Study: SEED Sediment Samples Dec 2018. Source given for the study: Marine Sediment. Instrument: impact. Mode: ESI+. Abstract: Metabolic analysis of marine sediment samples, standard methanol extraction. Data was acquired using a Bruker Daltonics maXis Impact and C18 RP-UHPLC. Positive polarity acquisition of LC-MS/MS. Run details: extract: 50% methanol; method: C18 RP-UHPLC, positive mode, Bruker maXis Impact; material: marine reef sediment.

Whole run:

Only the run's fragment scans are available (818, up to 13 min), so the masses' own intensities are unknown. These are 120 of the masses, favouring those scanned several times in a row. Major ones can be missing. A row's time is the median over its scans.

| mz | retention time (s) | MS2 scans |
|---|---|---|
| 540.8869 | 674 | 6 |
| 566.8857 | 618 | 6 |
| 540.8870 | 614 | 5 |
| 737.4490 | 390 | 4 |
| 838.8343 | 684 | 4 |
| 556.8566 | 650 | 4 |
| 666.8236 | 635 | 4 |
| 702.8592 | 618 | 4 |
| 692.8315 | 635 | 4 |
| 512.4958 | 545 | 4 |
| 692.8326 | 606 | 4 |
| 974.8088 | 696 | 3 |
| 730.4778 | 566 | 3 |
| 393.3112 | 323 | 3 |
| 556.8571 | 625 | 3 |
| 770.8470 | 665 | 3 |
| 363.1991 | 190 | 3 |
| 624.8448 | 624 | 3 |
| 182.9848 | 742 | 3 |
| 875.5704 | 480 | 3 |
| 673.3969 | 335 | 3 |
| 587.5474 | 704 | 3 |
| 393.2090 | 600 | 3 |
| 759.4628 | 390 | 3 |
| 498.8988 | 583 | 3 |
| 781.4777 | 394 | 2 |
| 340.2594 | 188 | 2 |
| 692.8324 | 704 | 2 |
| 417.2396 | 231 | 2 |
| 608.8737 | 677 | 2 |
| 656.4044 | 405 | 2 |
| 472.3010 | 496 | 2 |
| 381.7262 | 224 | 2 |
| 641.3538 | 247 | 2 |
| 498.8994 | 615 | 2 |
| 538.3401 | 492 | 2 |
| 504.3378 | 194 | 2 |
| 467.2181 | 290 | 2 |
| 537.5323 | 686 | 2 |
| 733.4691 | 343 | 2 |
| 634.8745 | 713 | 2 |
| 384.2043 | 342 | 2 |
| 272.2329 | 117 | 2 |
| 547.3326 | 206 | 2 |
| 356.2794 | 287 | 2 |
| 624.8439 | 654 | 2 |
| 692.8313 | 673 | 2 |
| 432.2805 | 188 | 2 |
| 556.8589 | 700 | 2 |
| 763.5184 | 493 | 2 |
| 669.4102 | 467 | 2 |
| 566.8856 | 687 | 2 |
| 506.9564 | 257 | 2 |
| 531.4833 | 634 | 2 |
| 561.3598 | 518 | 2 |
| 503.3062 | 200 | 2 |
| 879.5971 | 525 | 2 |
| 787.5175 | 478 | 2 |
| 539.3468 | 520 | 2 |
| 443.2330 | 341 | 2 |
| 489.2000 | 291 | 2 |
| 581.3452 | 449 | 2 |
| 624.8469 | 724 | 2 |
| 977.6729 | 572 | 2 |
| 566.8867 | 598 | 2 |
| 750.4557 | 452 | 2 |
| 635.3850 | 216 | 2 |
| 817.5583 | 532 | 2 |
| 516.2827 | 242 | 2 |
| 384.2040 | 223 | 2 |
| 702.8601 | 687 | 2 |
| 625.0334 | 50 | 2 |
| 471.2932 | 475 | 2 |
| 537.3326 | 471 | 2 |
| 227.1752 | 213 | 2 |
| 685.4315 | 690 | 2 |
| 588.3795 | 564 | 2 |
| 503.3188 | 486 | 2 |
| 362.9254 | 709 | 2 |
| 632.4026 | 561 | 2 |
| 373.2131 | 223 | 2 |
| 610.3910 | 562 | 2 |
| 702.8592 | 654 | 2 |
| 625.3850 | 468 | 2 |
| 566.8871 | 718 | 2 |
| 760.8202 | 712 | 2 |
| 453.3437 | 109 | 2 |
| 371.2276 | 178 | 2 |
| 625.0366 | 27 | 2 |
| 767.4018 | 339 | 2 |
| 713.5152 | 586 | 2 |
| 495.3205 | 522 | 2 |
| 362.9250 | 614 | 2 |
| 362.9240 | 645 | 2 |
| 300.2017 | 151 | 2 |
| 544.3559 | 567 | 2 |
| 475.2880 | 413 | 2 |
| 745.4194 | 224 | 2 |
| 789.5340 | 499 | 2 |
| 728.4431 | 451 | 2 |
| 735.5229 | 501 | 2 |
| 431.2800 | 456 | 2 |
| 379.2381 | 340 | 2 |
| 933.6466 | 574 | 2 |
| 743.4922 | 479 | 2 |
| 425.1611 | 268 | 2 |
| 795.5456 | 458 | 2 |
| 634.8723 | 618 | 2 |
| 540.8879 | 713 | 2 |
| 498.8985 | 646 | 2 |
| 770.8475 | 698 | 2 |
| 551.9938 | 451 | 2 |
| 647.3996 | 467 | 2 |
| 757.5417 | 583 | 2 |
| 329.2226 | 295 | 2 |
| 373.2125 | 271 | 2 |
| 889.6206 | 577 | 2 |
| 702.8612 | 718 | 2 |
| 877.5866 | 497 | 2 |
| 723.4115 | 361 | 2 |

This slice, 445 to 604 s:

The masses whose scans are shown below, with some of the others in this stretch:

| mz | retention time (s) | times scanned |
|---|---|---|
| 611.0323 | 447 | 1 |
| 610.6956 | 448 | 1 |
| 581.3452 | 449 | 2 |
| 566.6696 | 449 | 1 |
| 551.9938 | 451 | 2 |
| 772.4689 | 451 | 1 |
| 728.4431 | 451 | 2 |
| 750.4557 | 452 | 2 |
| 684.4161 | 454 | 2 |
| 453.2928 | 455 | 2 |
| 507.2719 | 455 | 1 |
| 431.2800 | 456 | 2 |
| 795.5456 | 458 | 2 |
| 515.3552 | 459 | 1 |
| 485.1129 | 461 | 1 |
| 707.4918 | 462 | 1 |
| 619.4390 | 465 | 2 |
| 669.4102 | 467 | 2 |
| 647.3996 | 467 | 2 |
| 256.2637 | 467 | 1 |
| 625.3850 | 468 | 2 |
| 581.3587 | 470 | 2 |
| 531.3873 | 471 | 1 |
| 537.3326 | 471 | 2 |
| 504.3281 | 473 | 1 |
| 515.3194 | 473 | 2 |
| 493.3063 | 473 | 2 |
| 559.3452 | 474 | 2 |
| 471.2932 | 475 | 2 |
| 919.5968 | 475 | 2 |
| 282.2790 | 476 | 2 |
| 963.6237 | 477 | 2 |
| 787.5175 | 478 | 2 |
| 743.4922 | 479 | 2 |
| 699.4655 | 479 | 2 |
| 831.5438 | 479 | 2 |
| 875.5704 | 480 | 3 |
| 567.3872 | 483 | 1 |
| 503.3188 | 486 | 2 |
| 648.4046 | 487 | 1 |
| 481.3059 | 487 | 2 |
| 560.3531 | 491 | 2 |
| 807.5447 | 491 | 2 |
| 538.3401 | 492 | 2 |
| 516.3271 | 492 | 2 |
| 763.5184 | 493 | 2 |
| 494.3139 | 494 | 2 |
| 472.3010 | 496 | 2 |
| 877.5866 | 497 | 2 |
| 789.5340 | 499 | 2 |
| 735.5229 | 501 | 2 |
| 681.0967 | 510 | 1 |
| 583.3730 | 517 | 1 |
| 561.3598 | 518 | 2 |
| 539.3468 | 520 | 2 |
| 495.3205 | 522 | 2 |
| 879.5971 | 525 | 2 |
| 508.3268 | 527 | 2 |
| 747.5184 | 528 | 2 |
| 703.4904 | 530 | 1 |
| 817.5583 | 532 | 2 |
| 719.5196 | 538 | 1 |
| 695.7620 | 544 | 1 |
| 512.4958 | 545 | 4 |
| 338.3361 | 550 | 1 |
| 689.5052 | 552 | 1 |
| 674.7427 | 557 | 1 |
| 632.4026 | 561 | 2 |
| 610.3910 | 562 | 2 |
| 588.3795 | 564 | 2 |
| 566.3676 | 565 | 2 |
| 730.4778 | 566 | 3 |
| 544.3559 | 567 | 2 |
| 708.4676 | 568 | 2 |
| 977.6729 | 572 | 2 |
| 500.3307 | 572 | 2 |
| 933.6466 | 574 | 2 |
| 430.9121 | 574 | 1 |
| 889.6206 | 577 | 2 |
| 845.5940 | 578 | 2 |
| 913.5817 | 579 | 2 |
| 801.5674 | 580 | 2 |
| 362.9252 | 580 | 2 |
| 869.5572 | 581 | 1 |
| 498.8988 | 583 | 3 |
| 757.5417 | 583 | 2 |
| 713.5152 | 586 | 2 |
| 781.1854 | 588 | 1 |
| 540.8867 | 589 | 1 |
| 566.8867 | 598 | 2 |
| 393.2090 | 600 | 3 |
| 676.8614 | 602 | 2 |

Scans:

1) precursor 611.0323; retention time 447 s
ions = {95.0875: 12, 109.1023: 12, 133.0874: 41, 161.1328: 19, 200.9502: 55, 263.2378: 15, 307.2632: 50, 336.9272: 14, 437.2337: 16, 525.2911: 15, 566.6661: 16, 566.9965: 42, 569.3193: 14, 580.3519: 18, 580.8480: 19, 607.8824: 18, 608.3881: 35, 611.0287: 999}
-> Reads as inorganic or metal-containing ion. This scan alone may not settle the call.

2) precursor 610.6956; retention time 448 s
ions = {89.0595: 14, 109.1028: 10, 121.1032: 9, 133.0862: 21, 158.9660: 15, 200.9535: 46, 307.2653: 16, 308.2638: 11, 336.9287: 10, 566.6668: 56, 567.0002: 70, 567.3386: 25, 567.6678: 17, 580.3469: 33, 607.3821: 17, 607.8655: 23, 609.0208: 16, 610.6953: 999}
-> Low-mass fragments fit 133.0862 C6H13O3+, 89.0595 C4H9O2+. No confident formula. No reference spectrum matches.

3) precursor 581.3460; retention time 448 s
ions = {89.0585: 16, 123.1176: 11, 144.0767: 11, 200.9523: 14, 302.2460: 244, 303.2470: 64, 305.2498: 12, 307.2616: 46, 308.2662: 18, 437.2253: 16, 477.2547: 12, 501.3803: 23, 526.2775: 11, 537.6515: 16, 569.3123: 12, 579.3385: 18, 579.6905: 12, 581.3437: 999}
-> Tentative composition C33H50NaO7+. This scan alone may not settle the call.

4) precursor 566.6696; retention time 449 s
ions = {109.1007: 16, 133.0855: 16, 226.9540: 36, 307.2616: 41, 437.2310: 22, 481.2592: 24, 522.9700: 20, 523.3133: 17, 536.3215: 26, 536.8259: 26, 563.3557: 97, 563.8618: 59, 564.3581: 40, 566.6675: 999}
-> Reads as inorganic or metal-containing ion. This scan alone may not settle the call.

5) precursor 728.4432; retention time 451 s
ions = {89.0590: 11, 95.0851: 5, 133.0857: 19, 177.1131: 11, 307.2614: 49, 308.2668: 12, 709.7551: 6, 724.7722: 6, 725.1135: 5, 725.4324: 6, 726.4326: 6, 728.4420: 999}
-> Low-mass fragments fit 133.0857 C6H13O3+, 95.0851 C7H11+, 89.0590 C4H9O2+. No confident formula. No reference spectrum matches.

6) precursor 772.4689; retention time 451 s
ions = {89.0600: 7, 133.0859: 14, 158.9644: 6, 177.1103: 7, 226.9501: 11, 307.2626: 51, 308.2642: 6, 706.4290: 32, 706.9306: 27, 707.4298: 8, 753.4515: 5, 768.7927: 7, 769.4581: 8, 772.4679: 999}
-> Low-mass fragments fit 133.0859 C6H13O3+, 89.0600 C4H9O2+. No confident formula. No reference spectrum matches.

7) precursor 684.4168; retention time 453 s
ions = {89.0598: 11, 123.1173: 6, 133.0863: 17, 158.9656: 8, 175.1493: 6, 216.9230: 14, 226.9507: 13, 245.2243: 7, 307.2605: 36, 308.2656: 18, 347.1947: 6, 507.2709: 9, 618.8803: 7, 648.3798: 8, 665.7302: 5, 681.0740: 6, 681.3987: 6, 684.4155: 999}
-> Low-mass fragments fit 133.0863 C6H13O3+, 89.0598 C4H9O2+. No confident formula. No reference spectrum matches.

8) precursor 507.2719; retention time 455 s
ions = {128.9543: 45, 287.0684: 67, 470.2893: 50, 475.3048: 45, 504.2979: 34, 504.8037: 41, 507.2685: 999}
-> Composition C29H40NaO6+; not identified further. This ion alone may not settle the call.

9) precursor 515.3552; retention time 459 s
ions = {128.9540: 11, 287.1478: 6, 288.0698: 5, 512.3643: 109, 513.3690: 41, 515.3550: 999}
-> Tentative composition C26H52NaO8+.

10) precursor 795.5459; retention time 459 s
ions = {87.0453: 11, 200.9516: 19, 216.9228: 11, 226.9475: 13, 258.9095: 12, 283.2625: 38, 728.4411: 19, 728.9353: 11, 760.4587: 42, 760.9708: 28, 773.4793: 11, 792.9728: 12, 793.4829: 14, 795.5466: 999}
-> Tentative composition C39H80NaO14+. This ion alone may not settle the call.

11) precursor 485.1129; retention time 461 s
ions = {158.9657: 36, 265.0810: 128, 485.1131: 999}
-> Tentative composition C23H21F3N2NaO3S+. This ion alone may not settle the call.
Assigned peaks:
- 485.1131 = precursor
- 158.9657 = C4FN2O2S+

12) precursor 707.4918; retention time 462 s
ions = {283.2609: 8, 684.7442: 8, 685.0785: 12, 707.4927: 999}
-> Tentative composition C35H72NaO12+. This ion alone may not settle the call.

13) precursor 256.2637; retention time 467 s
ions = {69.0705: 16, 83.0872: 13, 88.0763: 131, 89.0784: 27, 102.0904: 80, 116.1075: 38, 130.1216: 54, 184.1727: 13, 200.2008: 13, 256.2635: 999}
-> Likely Palmitamide, CCCCCCCCCCCCCCCC(N)=O or a close isomer (C16H33NO, [M+H]+). This scan alone may not settle the call.
Candidates for C16H33NO [M+H]+, with the chance of each:
- 0.37 Palmitamide, CCCCCCCCCCCCCCCC(N)=O
- 0.23 N-octyloctanamide, CCCCCCCCNC(=O)CCCCCCC
- 0.08 N-(6-methylheptyl)octanamide, CCCCCCCC(=O)NCCCCCC(C)C
- 0.06 6-methyl-N-octylheptanamide, CCCCCCCCNC(=O)CCCCC(C)C
- 0.03 N-tetradecylacetamide, CCCCCCCCCCCCCCNC(C)=O
- 0.23 something else
Assigned peaks:
- 256.2635 = precursor
- 200.2008 = C12H26NO+
- 130.1216 = C7H16NO+
- 116.1075 = C6H14NO+
- 102.0904 = C5H12NO+
- 88.0763 = C4H10NO+
- 69.0705 = C5H9+

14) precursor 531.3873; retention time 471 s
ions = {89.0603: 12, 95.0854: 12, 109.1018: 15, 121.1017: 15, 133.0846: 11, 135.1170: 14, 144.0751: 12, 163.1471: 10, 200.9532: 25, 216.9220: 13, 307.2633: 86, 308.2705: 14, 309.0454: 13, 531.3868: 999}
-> Low-mass fragments fit 135.1170 C10H15+, 95.0854 C7H11+. No confident formula. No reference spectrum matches.

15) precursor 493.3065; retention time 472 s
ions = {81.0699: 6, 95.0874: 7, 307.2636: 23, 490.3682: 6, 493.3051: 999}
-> Tentative composition C30H41N2O4+. This scan alone may not settle the call.
Assigned peaks:
- 493.3051 = precursor
- 307.2636 = C20H35O2+
- 81.0699 = C6H9+

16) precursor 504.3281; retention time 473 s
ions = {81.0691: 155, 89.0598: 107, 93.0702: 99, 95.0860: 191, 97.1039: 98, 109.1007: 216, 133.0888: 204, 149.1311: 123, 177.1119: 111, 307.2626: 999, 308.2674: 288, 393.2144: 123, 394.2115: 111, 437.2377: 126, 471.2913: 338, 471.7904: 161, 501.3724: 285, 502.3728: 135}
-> Low-mass fragments fit 109.1007 C8H13+, 95.0860 C7H11+, 93.0702 C7H9+, 89.0598 C4H9O2+. No confident formula. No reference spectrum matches.

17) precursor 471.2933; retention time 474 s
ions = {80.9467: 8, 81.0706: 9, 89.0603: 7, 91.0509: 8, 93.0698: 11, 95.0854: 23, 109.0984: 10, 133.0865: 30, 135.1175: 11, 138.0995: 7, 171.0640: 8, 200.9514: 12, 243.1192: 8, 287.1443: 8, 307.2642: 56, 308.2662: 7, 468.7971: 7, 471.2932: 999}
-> Tentative composition C25H43O8+. This scan alone may not settle the call.

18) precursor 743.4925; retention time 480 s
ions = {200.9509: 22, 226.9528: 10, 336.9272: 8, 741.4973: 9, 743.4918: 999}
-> Composition C38H72NaO12+; not identified further. This ion alone may not settle the call.

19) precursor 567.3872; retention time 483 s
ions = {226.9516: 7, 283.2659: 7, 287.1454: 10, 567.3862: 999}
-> C30H56NaO8+; most likely C30H56O8 as [M+Na]+. No structure assigned.

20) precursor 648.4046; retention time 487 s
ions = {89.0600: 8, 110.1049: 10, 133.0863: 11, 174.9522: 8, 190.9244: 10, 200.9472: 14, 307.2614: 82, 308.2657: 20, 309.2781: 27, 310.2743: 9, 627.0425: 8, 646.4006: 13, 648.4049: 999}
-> Low-mass fragments fit 133.0863 C6H13O3+, 89.0600 C4H9O2+. No confident formula. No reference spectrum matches.

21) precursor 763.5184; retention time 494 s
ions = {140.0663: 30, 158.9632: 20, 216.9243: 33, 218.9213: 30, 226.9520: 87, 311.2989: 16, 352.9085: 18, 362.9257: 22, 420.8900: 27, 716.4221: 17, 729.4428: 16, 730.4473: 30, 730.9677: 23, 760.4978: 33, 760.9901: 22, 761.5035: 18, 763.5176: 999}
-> Tentative composition C38H76NaO13+. This scan alone may not settle the call.

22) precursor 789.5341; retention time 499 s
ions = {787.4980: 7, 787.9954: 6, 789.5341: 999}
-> Tentative composition C40H78NaO13+. This ion alone may not settle the call.

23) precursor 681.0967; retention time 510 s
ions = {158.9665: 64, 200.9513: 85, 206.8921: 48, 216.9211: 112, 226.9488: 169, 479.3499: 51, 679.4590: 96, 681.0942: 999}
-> Reads as inorganic or metal-containing ion.

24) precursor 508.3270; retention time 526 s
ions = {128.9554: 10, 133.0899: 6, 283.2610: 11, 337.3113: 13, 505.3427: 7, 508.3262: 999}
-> Tentative composition C28H46NO7+.

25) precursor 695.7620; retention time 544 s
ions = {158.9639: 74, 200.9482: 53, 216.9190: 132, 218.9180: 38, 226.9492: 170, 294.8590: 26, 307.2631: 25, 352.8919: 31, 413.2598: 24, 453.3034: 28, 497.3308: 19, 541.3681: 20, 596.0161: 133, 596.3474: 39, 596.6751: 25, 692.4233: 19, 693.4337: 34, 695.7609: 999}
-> Reads as inorganic or metal-containing ion.

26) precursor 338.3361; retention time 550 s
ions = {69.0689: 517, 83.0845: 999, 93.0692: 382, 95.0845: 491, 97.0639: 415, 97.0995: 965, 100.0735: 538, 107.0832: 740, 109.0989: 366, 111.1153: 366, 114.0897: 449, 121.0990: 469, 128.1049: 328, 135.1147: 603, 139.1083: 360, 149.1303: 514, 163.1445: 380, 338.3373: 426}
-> Low-mass fragments fit 93.0692 C7H9+. No confident formula. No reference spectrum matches.

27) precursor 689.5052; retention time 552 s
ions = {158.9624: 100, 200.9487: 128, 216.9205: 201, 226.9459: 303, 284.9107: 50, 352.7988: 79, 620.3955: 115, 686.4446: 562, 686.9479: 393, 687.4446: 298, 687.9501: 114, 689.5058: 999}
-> Reads as inorganic or metal-containing ion. This scan alone may not settle the call.

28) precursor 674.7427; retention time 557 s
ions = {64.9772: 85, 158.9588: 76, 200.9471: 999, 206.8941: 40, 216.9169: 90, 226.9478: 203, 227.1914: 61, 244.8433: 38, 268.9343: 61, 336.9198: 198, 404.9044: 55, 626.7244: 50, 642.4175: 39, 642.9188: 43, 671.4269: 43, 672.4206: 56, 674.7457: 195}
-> Reads as inorganic or metal-containing ion.

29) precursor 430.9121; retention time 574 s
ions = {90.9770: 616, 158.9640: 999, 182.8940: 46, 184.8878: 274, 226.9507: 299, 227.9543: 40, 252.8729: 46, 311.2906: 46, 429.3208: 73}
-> Reads as salt cluster ion.

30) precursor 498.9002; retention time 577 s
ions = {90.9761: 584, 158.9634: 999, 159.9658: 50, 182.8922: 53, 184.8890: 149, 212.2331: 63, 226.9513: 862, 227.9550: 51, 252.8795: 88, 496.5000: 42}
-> Reads as salt cluster ion.

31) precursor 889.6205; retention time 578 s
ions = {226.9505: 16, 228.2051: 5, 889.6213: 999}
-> Tentative composition C46H90NaO14+. This scan alone may not settle the call.

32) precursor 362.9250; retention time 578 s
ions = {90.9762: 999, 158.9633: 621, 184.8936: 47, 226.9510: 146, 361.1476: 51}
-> Reads as salt cluster ion.

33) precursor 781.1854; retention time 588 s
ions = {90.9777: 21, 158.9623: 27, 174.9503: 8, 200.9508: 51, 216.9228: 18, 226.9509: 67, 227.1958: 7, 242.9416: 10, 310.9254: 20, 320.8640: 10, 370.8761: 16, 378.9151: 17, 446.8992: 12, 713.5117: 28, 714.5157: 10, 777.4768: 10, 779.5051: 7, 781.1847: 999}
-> Reads as siloxane background ion. This scan alone may not settle the call.

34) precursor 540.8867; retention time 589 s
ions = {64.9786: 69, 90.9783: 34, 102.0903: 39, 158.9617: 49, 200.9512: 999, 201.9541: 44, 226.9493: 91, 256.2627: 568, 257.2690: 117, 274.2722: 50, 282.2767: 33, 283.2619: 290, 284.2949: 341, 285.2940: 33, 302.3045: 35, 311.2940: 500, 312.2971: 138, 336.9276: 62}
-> Reads as inorganic or metal-containing ion.

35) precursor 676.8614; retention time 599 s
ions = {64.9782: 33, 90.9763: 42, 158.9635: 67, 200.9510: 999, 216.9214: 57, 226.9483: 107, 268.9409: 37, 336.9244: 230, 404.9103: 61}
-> Reads as inorganic or metal-containing ion.

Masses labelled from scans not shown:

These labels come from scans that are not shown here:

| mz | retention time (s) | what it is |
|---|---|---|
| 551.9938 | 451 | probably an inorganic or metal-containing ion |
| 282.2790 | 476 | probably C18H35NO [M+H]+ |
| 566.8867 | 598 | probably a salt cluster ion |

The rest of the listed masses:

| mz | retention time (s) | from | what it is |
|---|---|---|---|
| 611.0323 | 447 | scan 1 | probably an inorganic or metal-containing ion |
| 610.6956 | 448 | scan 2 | unassigned |
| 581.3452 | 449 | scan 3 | tentatively C33H50NaO7+ |
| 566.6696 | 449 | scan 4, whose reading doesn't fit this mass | unassigned |
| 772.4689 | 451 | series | probably a PEG-type polymer or detergent, one of a series with steps of C2H4O |
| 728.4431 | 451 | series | probably a PEG-type polymer or detergent, one of a series with steps of C2H4O |
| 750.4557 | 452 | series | probably a PEG-type polymer or detergent, one of a series with steps of C2H4O |
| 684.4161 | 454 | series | probably a PEG-type polymer or detergent, one of a series with steps of C2H4O |
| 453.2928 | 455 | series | probably a PEG-type polymer or detergent, one of a series with steps of C2H4O |
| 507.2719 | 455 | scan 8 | probably C29H40NaO6+ |
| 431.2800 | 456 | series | probably a PEG-type polymer or detergent, one of a series with steps of C2H4O |
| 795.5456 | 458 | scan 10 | tentatively C39H80NaO14+ |
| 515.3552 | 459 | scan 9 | tentatively C26H52NaO8+ |
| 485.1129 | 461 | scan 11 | tentatively C23H21F3N2NaO3S+ |
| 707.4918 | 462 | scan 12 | tentatively C35H72NaO12+ |
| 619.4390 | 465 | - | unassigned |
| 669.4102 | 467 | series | probably a PEG-type polymer or detergent, one of a series with steps of C2H4O |
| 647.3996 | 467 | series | probably a PEG-type polymer or detergent, one of a series with steps of C2H4O |
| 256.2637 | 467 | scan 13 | likely Palmitamide or an isomer, C16H33NO [M+H]+, usually a lab contaminant |
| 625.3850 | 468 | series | probably a PEG-type polymer or detergent, one of a series with steps of C2H4O |
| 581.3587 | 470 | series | probably a PEG-type polymer or detergent, one of a series with steps of C2H4O |
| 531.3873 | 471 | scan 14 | unassigned |
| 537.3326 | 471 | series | probably a PEG-type polymer or detergent, one of a series with steps of C2H4O |
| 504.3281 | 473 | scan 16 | unassigned |
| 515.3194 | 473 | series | probably a PEG-type polymer or detergent, one of a series with steps of C2H4O |
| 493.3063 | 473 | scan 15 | tentatively C30H41N2O4+ |
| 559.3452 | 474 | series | probably a PEG-type polymer or detergent, one of a series with steps of C2H4O |
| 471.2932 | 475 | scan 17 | tentatively C25H43O8+, in a PEG-type series, so probably a contaminant |
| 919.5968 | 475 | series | probably a PEG-type polymer or detergent, one of a series with steps of C2H4O |
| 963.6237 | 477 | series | probably a PEG-type polymer or detergent, one of a series with steps of C2H4O |
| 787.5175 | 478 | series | probably a PEG-type polymer or detergent, one of a series with steps of C2H4O |
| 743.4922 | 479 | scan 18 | probably C38H72NaO12+, in a PEG-type series, so probably a contaminant |
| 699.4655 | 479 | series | probably a PEG-type polymer or detergent, one of a series with steps of C2H4O |
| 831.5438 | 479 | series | probably a PEG-type polymer or detergent, one of a series with steps of C2H4O |
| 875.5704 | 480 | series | probably a PEG-type polymer or detergent, one of a series with steps of C2H4O |
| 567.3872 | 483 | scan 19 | probably C30H56O8 [M+Na]+ |
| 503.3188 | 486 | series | probably a PEG-type polymer or detergent, one of a series with steps of C2H4O |
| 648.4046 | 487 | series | probably a PEG-type polymer or detergent, one of a series with steps of C2H4O |
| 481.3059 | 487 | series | probably a PEG-type polymer or detergent, one of a series with steps of C2H4O |
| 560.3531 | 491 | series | probably a PEG-type polymer or detergent, one of a series with steps of C2H4O |
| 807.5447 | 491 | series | probably a PEG-type polymer or detergent, one of a series with steps of C2H4O |
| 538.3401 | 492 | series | probably a PEG-type polymer or detergent, one of a series with steps of C2H4O |
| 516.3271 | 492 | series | probably a PEG-type polymer or detergent, one of a series with steps of C2H4O |
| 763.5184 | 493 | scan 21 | tentatively C38H76NaO13+, in a PEG-type series, so probably a contaminant |
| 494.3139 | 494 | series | probably a PEG-type polymer or detergent, one of a series with steps of C2H4O |
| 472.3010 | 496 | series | probably a PEG-type polymer or detergent, one of a series with steps of C2H4O |
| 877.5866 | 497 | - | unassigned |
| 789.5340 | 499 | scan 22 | tentatively C40H78NaO13+ |
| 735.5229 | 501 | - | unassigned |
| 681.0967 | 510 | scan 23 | probably an inorganic or metal-containing ion |
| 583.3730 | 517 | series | probably a PEG-type polymer or detergent, one of a series with steps of C2H4O |
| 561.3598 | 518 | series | probably a PEG-type polymer or detergent, one of a series with steps of C2H4O |
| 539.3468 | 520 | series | probably a PEG-type polymer or detergent, one of a series with steps of C2H4O |
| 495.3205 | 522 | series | probably a PEG-type polymer or detergent, one of a series with steps of C2H4O |
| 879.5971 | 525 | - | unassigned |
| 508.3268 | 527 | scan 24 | tentatively C28H46NO7+, in a PEG-type series, so probably a contaminant |
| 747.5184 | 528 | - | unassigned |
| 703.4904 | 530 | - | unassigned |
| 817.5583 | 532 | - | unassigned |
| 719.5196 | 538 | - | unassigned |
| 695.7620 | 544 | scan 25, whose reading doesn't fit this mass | unassigned |
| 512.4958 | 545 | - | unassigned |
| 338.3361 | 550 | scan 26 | unassigned |
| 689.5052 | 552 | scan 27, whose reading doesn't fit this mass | unassigned |
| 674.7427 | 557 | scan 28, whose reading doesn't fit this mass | unassigned |
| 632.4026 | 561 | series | probably a PEG-type polymer or detergent, one of a series with steps of C2H4O |
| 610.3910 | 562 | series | probably a PEG-type polymer or detergent, one of a series with steps of C2H4O |
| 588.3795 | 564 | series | probably a PEG-type polymer or detergent, one of a series with steps of C2H4O |
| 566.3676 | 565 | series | probably a PEG-type polymer or detergent, one of a series with steps of C2H4O |
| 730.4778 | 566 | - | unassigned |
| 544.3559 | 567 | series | probably a PEG-type polymer or detergent, one of a series with steps of C2H4O |
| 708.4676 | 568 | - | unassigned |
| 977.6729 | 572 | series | probably a PEG-type polymer or detergent, one of a series with steps of C2H4O |
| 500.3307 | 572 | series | probably a PEG-type polymer or detergent, one of a series with steps of C2H4O |
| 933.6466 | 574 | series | probably a PEG-type polymer or detergent, one of a series with steps of C2H4O |
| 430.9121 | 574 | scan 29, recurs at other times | probably a salt cluster ion (perhaps background, or a peak's tail) |
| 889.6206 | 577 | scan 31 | tentatively C46H90NaO14+, in a PEG-type series, so probably a contaminant |
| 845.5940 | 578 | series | probably a PEG-type polymer or detergent, one of a series with steps of C2H4O |
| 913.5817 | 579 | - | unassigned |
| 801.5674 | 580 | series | probably a PEG-type polymer or detergent, one of a series with steps of C2H4O |
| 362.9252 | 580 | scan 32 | probably a salt cluster ion |
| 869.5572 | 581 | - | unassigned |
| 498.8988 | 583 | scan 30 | probably a salt cluster ion |
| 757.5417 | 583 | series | probably a PEG-type polymer or detergent, one of a series with steps of C2H4O |
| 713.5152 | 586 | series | probably a PEG-type polymer or detergent, one of a series with steps of C2H4O |
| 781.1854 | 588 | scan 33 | probably a siloxane background ion |
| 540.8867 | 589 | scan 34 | probably an inorganic or metal-containing ion |
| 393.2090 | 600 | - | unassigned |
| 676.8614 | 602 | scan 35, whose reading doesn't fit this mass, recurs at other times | unassigned (perhaps background, or a peak's tail) |